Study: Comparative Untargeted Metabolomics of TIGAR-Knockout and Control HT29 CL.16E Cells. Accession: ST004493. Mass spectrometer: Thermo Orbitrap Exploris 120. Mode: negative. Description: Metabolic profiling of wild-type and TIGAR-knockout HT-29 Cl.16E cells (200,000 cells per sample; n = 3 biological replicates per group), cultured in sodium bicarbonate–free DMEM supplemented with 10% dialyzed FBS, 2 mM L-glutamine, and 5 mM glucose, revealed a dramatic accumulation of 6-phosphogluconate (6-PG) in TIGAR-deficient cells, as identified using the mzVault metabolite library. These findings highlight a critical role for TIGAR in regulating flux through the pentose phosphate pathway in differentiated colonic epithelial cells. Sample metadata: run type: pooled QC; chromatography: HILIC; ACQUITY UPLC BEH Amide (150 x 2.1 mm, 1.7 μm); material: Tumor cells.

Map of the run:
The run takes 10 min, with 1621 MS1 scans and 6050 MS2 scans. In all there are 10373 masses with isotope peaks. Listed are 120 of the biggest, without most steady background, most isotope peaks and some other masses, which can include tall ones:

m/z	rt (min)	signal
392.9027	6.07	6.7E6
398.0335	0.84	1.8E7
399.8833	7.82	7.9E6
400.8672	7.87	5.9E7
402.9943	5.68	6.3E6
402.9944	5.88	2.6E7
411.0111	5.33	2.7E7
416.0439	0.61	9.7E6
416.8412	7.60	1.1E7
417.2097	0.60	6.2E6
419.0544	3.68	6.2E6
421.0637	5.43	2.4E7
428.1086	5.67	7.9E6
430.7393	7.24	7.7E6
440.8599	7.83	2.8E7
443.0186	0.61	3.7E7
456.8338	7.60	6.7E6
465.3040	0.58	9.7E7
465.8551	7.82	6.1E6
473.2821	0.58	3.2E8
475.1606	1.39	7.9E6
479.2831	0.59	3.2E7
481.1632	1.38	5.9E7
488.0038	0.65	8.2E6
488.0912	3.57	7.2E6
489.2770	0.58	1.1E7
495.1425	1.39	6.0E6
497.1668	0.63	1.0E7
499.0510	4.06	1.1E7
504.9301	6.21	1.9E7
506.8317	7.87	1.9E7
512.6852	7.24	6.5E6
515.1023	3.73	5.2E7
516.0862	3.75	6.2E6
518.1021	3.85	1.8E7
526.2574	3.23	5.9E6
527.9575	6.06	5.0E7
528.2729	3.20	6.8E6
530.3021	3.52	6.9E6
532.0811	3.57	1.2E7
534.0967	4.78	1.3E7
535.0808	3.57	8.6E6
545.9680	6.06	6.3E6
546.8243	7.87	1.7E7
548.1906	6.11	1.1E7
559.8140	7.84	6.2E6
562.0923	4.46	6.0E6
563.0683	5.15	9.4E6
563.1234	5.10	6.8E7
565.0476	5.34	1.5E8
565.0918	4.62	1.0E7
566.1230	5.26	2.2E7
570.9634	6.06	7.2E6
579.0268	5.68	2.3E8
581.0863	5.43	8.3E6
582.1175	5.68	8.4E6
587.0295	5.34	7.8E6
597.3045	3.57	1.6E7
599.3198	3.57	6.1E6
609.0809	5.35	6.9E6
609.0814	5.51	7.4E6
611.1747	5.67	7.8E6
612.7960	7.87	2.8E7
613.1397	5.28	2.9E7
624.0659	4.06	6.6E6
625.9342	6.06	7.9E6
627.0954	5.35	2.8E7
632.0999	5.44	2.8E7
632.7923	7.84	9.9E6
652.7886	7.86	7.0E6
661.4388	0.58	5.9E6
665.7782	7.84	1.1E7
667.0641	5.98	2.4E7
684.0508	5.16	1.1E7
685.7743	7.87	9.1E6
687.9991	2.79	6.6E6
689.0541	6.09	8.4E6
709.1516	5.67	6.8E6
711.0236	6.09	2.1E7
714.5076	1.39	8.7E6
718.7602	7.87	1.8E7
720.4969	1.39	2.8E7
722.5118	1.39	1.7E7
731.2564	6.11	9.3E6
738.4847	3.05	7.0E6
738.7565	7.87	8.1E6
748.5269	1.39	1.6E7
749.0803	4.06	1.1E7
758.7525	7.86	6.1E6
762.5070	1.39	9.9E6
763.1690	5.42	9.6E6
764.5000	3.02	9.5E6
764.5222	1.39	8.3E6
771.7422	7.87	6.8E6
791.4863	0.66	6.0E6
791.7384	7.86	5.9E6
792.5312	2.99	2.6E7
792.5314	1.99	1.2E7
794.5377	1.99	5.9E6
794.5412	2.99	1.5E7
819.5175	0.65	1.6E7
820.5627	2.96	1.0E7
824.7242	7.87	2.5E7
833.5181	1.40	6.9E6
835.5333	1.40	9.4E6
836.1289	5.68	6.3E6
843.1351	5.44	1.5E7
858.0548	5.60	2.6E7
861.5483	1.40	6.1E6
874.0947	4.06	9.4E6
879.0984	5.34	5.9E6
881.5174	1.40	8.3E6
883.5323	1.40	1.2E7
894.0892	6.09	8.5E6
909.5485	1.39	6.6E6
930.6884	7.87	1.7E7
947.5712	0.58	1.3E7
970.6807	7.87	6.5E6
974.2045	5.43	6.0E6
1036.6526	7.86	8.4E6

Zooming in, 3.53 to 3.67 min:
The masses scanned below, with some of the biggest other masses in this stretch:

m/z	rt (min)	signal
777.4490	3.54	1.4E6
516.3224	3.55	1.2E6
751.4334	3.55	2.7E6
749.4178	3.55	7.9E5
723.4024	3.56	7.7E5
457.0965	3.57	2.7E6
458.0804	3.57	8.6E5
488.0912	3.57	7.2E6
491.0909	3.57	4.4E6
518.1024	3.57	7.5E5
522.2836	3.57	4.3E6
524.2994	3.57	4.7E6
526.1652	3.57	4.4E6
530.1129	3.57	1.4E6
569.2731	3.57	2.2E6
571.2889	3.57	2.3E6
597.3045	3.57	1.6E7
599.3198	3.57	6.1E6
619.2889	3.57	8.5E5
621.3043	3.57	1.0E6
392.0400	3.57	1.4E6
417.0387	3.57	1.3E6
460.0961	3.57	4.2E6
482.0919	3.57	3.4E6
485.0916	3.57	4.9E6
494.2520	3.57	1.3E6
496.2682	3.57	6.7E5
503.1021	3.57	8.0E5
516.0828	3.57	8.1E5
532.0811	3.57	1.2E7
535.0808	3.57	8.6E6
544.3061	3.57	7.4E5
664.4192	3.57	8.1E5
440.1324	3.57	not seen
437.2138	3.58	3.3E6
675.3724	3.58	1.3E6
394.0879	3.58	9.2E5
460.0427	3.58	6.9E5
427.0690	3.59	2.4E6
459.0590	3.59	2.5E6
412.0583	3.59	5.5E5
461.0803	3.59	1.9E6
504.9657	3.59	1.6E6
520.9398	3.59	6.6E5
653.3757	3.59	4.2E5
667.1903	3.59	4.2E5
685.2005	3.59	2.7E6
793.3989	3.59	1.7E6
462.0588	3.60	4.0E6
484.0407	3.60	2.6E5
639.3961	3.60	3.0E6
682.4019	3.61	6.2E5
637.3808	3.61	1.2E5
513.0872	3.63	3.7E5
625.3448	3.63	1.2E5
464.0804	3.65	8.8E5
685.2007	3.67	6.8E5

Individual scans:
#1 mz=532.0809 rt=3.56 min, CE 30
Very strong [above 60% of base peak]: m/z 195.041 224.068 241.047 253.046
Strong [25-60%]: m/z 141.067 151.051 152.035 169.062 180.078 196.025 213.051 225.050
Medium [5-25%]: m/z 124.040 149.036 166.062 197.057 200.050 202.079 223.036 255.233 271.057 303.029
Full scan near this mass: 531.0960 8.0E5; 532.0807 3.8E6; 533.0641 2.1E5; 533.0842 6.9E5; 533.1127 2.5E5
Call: Tentative formulas, best first: C15H23N3O16P- 0.11. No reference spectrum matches.

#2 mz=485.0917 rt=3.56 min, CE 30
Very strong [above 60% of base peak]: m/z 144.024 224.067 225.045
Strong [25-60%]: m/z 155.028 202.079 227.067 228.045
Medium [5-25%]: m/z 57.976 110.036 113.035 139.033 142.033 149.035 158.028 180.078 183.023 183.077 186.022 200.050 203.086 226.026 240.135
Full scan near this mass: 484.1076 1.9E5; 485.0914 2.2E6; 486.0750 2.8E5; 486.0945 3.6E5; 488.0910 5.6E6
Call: Tentative formulas, best first: C25H17N4O5S- 0.15. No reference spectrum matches.

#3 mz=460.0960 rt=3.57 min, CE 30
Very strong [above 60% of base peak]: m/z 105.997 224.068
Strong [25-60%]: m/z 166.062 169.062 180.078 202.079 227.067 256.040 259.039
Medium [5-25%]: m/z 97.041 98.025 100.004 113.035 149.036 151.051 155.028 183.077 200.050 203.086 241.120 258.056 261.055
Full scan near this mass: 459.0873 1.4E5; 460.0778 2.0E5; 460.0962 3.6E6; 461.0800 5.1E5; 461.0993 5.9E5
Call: No confident formula. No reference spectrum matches.

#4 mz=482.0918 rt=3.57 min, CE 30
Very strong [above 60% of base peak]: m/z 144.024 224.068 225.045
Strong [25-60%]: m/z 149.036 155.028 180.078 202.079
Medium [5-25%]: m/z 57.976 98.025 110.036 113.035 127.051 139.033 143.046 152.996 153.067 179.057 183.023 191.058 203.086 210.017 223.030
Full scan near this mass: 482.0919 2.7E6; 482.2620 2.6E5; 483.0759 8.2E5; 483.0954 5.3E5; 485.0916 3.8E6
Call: No confident formula. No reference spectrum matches.

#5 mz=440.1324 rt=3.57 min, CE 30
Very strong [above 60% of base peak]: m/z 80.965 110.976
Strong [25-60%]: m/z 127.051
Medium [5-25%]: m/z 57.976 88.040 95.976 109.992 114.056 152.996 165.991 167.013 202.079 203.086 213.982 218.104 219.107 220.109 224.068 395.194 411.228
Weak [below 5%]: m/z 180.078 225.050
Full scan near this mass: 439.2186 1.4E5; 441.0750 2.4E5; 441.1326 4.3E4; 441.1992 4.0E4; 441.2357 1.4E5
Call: No confident formula. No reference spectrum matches.

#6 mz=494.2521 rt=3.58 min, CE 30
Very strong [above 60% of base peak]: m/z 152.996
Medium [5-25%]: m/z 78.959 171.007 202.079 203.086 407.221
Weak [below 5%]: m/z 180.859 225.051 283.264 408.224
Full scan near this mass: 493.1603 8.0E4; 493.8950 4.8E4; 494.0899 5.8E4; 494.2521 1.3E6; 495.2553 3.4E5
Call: Likely the lipid LPS 16:1 (C22H42NO9P, [M-H]-). Confidence 0.87.
Peaks: 78.959 O3P- | 152.996 C3H6O5P- | 171.007 C3H8O6P- | 407.221 C19H36O7P- loss of C3H5NO2

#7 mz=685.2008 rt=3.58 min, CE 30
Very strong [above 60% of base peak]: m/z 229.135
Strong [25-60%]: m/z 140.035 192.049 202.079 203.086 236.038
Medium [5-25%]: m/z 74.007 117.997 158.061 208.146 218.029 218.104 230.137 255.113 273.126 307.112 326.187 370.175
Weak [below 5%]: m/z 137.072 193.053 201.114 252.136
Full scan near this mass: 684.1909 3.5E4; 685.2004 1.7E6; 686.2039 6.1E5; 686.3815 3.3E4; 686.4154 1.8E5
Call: [M-H]- of C32H38N4O9S2; a weak lead is CC1(C)SC(C(NC(=O)Cc2ccccc2)C(=O)N2C(C(NC(=O)Cc3ccccc3)C(=O)O)SC(C)(C)C2C(=O)O)NC1C(=O)O or something close to it. Confidence 0.50.
Peaks: 74.007 C2H4NS- | 117.997 C3H4NO2S- | 137.072 C7H9N2O- | 140.035 C6H6NO3- | 158.061 C10H8NO- | 192.049 C10H10NOS- | 208.146 C11H18N3O- | 218.029 C11H8NO2S- | 229.135 C14H17N2O- | 236.038 C11H10NO3S- | 252.136 C12H18N3O3- | 326.187 C19H24N3O2-
Possible structures for C32H38N4O9S2 [M-H]- (probability): CC1(C)SC(C(NC(=O)Cc2ccccc2)C(=O)N2C(C(NC(=O)Cc3ccccc3)C(=O)O)SC(C)(C)C2C(=O)O)NC1C(=O)O (29%) | CC1(C)SC(C(NC(=O)Cc2ccccc2)C(=O)O)NC1C(=O)N1C(C(NC(=O)Cc2ccccc2)C(=O)O)SC(C)(C)C1C(=O)O (28%) | not listed (43%)

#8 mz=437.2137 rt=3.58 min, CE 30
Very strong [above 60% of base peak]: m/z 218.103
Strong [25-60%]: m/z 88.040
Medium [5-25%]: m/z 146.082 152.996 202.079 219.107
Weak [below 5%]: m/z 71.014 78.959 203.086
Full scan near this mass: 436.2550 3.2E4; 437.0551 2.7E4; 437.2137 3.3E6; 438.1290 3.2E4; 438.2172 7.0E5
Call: Ion formula C18H33N2O10-; adduct and structure open. Confidence 1.00. Likely class: Organooxygen compounds.
Peaks: 88.040 C3H6NO2- | 146.082 C6H12NO3- | 218.103 C9H16NO5-

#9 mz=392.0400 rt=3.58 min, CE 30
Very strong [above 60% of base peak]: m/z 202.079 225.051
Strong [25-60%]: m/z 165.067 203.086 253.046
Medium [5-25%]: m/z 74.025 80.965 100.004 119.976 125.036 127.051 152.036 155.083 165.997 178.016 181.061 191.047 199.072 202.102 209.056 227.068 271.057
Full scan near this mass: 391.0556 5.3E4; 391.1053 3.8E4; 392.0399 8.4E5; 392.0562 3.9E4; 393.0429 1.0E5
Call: No confident formula. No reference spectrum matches.

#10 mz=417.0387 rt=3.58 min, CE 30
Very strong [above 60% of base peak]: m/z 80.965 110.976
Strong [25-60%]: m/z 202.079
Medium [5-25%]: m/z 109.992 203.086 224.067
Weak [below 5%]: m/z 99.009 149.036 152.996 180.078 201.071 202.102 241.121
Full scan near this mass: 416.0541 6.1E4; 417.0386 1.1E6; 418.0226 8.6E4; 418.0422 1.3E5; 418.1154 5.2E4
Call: Tentative formulas, best first: C11H18N2O11PS- 0.20. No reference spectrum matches.

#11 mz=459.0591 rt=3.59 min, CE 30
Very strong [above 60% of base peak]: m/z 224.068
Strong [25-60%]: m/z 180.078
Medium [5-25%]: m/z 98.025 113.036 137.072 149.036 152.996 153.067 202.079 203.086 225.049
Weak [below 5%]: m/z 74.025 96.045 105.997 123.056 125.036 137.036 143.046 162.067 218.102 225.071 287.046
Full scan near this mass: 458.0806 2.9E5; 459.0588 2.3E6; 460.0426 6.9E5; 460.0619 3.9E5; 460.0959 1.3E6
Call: Tentative formulas, best first: C12H20N4O11PS- 0.13. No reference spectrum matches.

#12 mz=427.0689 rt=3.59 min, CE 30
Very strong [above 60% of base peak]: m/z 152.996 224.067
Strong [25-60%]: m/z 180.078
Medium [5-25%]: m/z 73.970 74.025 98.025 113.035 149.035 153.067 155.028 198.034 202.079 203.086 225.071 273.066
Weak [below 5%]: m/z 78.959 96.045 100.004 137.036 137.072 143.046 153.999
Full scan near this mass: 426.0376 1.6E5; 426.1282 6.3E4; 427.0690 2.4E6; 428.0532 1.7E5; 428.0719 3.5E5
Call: Tentative formulas, best first: C12H20N4O9PS- 0.42. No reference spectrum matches.

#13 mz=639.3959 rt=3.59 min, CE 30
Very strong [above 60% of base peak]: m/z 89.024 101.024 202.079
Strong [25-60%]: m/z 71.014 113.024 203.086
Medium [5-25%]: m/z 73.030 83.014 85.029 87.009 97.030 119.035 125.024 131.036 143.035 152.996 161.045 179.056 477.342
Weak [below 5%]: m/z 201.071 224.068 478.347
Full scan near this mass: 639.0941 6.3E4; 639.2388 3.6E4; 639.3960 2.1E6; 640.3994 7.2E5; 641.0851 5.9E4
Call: Best ion formula, uncertain: C31H59O13-. Confidence 0.75.
Peaks: 71.014 C3H3O2- | 73.030 C3H5O2- | 83.014 C4H3O2- | 85.029 C4H5O2- | 87.009 C3H3O3- | 89.024 C3H5O3- | 97.030 C5H5O2- | 101.024 C4H5O3- | 113.024 C5H5O3- | 119.035 C4H7O4- | 125.024 C6H5O3- | 131.036 C5H7O4- | 143.035 C6H7O4- | 161.045 C6H9O5- | 179.056 C6H11O6- | 477.342 C25H49O8-

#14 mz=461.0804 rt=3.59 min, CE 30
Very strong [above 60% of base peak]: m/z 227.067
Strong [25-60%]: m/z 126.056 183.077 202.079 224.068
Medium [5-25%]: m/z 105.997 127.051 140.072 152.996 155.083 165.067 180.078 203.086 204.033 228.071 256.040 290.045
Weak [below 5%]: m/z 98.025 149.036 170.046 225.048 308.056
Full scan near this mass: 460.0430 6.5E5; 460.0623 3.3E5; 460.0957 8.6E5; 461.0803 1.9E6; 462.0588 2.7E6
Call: No confident formula. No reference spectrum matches.

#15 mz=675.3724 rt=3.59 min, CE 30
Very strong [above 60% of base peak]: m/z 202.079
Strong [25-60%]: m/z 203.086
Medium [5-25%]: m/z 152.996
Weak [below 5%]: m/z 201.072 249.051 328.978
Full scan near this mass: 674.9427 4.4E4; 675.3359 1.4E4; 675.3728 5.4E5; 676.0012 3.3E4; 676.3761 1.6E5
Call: Best ion formula, uncertain: C31H60ClO13-. This ion alone may not settle the call. Confidence 0.73.
Peaks: 152.996 C4H6ClO4-

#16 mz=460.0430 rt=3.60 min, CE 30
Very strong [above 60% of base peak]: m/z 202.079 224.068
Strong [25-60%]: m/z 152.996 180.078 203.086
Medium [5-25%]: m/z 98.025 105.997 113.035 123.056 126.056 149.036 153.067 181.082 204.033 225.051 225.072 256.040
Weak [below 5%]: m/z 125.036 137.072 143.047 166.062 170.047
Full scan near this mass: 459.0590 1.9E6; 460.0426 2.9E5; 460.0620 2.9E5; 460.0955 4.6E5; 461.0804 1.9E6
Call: Tentative formulas, best first: C12H19N3O12PS- 0.11. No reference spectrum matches. The spectrum may be mixed.

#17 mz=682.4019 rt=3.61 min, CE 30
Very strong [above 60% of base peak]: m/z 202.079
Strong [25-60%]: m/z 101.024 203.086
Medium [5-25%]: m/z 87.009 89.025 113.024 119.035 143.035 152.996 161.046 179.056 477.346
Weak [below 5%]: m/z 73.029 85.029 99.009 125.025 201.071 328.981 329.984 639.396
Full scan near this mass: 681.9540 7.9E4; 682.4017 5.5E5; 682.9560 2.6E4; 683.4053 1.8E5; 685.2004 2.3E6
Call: No confident formula. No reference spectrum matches.

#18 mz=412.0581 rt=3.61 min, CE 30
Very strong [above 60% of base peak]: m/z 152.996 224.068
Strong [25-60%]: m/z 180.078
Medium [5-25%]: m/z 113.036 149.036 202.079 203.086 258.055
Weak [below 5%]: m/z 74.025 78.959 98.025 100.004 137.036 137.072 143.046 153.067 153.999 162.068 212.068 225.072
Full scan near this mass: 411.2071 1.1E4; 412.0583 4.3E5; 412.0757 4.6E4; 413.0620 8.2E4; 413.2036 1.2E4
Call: Tentative formulas, best first: C17H13F3N3O4S- 0.11. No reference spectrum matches.

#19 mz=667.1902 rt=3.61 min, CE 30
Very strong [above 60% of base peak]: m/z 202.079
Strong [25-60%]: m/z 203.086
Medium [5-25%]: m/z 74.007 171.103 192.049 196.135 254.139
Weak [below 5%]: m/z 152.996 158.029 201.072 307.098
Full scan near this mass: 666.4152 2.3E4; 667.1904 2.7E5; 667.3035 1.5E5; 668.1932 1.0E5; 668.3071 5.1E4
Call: Best ion formula, uncertain: C32H35N4O8S2-. This ion alone may not settle the call. Confidence 0.77.
Peaks: 74.007 C2H4NS- | 171.103 C9H15O3- | 192.049 C10H10NOS- | 196.135 C11H18NO2- | 254.139 C13H20NO4-

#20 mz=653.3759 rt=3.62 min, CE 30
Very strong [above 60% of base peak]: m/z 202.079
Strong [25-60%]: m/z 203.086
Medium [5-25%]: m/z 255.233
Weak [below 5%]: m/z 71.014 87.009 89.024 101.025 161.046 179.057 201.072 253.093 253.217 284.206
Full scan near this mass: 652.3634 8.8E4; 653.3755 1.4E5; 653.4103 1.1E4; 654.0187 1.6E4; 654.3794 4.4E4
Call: Tentative formulas, best first: C32H53N4O10- 0.16. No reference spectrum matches.

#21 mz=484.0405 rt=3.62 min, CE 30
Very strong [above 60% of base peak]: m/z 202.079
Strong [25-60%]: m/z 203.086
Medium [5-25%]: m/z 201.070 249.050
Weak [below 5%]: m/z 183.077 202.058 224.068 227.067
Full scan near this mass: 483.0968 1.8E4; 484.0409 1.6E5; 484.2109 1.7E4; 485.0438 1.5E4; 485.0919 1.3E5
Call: Tentative formulas, best first: C19H19ClN3O6S2- 0.11. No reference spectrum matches.

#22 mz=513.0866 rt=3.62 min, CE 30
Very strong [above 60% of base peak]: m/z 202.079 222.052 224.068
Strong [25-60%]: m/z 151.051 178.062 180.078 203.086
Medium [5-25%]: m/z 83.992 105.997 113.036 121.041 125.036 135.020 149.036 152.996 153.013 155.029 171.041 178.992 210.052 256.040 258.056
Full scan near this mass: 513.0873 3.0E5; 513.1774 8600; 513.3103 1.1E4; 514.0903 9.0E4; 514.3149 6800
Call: Tentative formulas, best first: C26H17N4O6S- 0.13. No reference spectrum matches.

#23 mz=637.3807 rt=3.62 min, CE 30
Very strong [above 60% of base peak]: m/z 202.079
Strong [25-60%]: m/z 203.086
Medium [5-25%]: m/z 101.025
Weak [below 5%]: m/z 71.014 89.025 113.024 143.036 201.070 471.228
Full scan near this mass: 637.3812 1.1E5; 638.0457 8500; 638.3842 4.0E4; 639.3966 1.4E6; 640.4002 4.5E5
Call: Tentative formulas, best first: C32H53N4O9- 0.09. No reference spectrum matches.

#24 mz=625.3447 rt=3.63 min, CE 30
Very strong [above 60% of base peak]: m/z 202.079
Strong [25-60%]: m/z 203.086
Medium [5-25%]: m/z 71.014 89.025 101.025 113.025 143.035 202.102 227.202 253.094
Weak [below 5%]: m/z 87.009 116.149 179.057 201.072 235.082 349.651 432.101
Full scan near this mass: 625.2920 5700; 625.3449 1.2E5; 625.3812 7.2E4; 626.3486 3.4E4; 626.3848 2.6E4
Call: Tentative formulas, best first: C30H49N4O10- 0.36. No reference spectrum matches.

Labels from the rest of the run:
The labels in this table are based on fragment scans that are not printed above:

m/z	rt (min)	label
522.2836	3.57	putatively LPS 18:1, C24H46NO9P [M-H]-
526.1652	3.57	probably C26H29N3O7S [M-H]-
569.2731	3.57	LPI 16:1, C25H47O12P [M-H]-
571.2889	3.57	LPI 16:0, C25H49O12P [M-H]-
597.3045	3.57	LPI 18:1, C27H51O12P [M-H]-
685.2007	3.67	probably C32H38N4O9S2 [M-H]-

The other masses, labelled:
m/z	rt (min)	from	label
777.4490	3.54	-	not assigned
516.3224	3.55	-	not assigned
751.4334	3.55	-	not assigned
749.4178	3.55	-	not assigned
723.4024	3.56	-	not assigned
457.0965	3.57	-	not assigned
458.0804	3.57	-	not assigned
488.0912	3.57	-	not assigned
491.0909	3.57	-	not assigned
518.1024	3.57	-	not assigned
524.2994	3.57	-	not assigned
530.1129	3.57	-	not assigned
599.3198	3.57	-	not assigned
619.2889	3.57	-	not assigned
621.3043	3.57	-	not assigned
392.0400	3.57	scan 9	not assigned
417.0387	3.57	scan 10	not assigned
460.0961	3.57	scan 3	not assigned
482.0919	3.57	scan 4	not assigned
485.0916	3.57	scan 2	not assigned
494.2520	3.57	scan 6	likely LPS 16:1, C22H42NO9P [M-H]-
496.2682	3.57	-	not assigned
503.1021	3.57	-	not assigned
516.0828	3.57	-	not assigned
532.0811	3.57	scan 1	not assigned
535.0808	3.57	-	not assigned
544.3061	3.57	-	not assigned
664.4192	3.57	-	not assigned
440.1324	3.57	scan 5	not assigned
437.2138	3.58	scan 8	C18H33N2O10-
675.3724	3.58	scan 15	tentatively C31H60ClO13-
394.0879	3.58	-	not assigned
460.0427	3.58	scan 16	not assigned
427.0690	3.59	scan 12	not assigned
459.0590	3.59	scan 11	not assigned
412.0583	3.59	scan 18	not assigned
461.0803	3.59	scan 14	not assigned
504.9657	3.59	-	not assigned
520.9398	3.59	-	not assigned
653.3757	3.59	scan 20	not assigned
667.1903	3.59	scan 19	tentatively C32H35N4O8S2-
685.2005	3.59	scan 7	tentatively CC1(C)SC(C(NC(=O)Cc2ccccc2)C(=O)N2C(C(NC(=O)Cc3ccccc3)C(=O)O)SC(C)(C)C2C(=O)O)NC1C(=O)O or an isomer, C32H38N4O9S2 [M-H]-
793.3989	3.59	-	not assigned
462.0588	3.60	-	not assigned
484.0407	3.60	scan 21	not assigned
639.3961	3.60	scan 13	tentatively C31H59O13-
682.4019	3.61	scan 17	not assigned
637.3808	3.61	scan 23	not assigned
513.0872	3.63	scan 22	not assigned
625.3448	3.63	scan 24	not assigned
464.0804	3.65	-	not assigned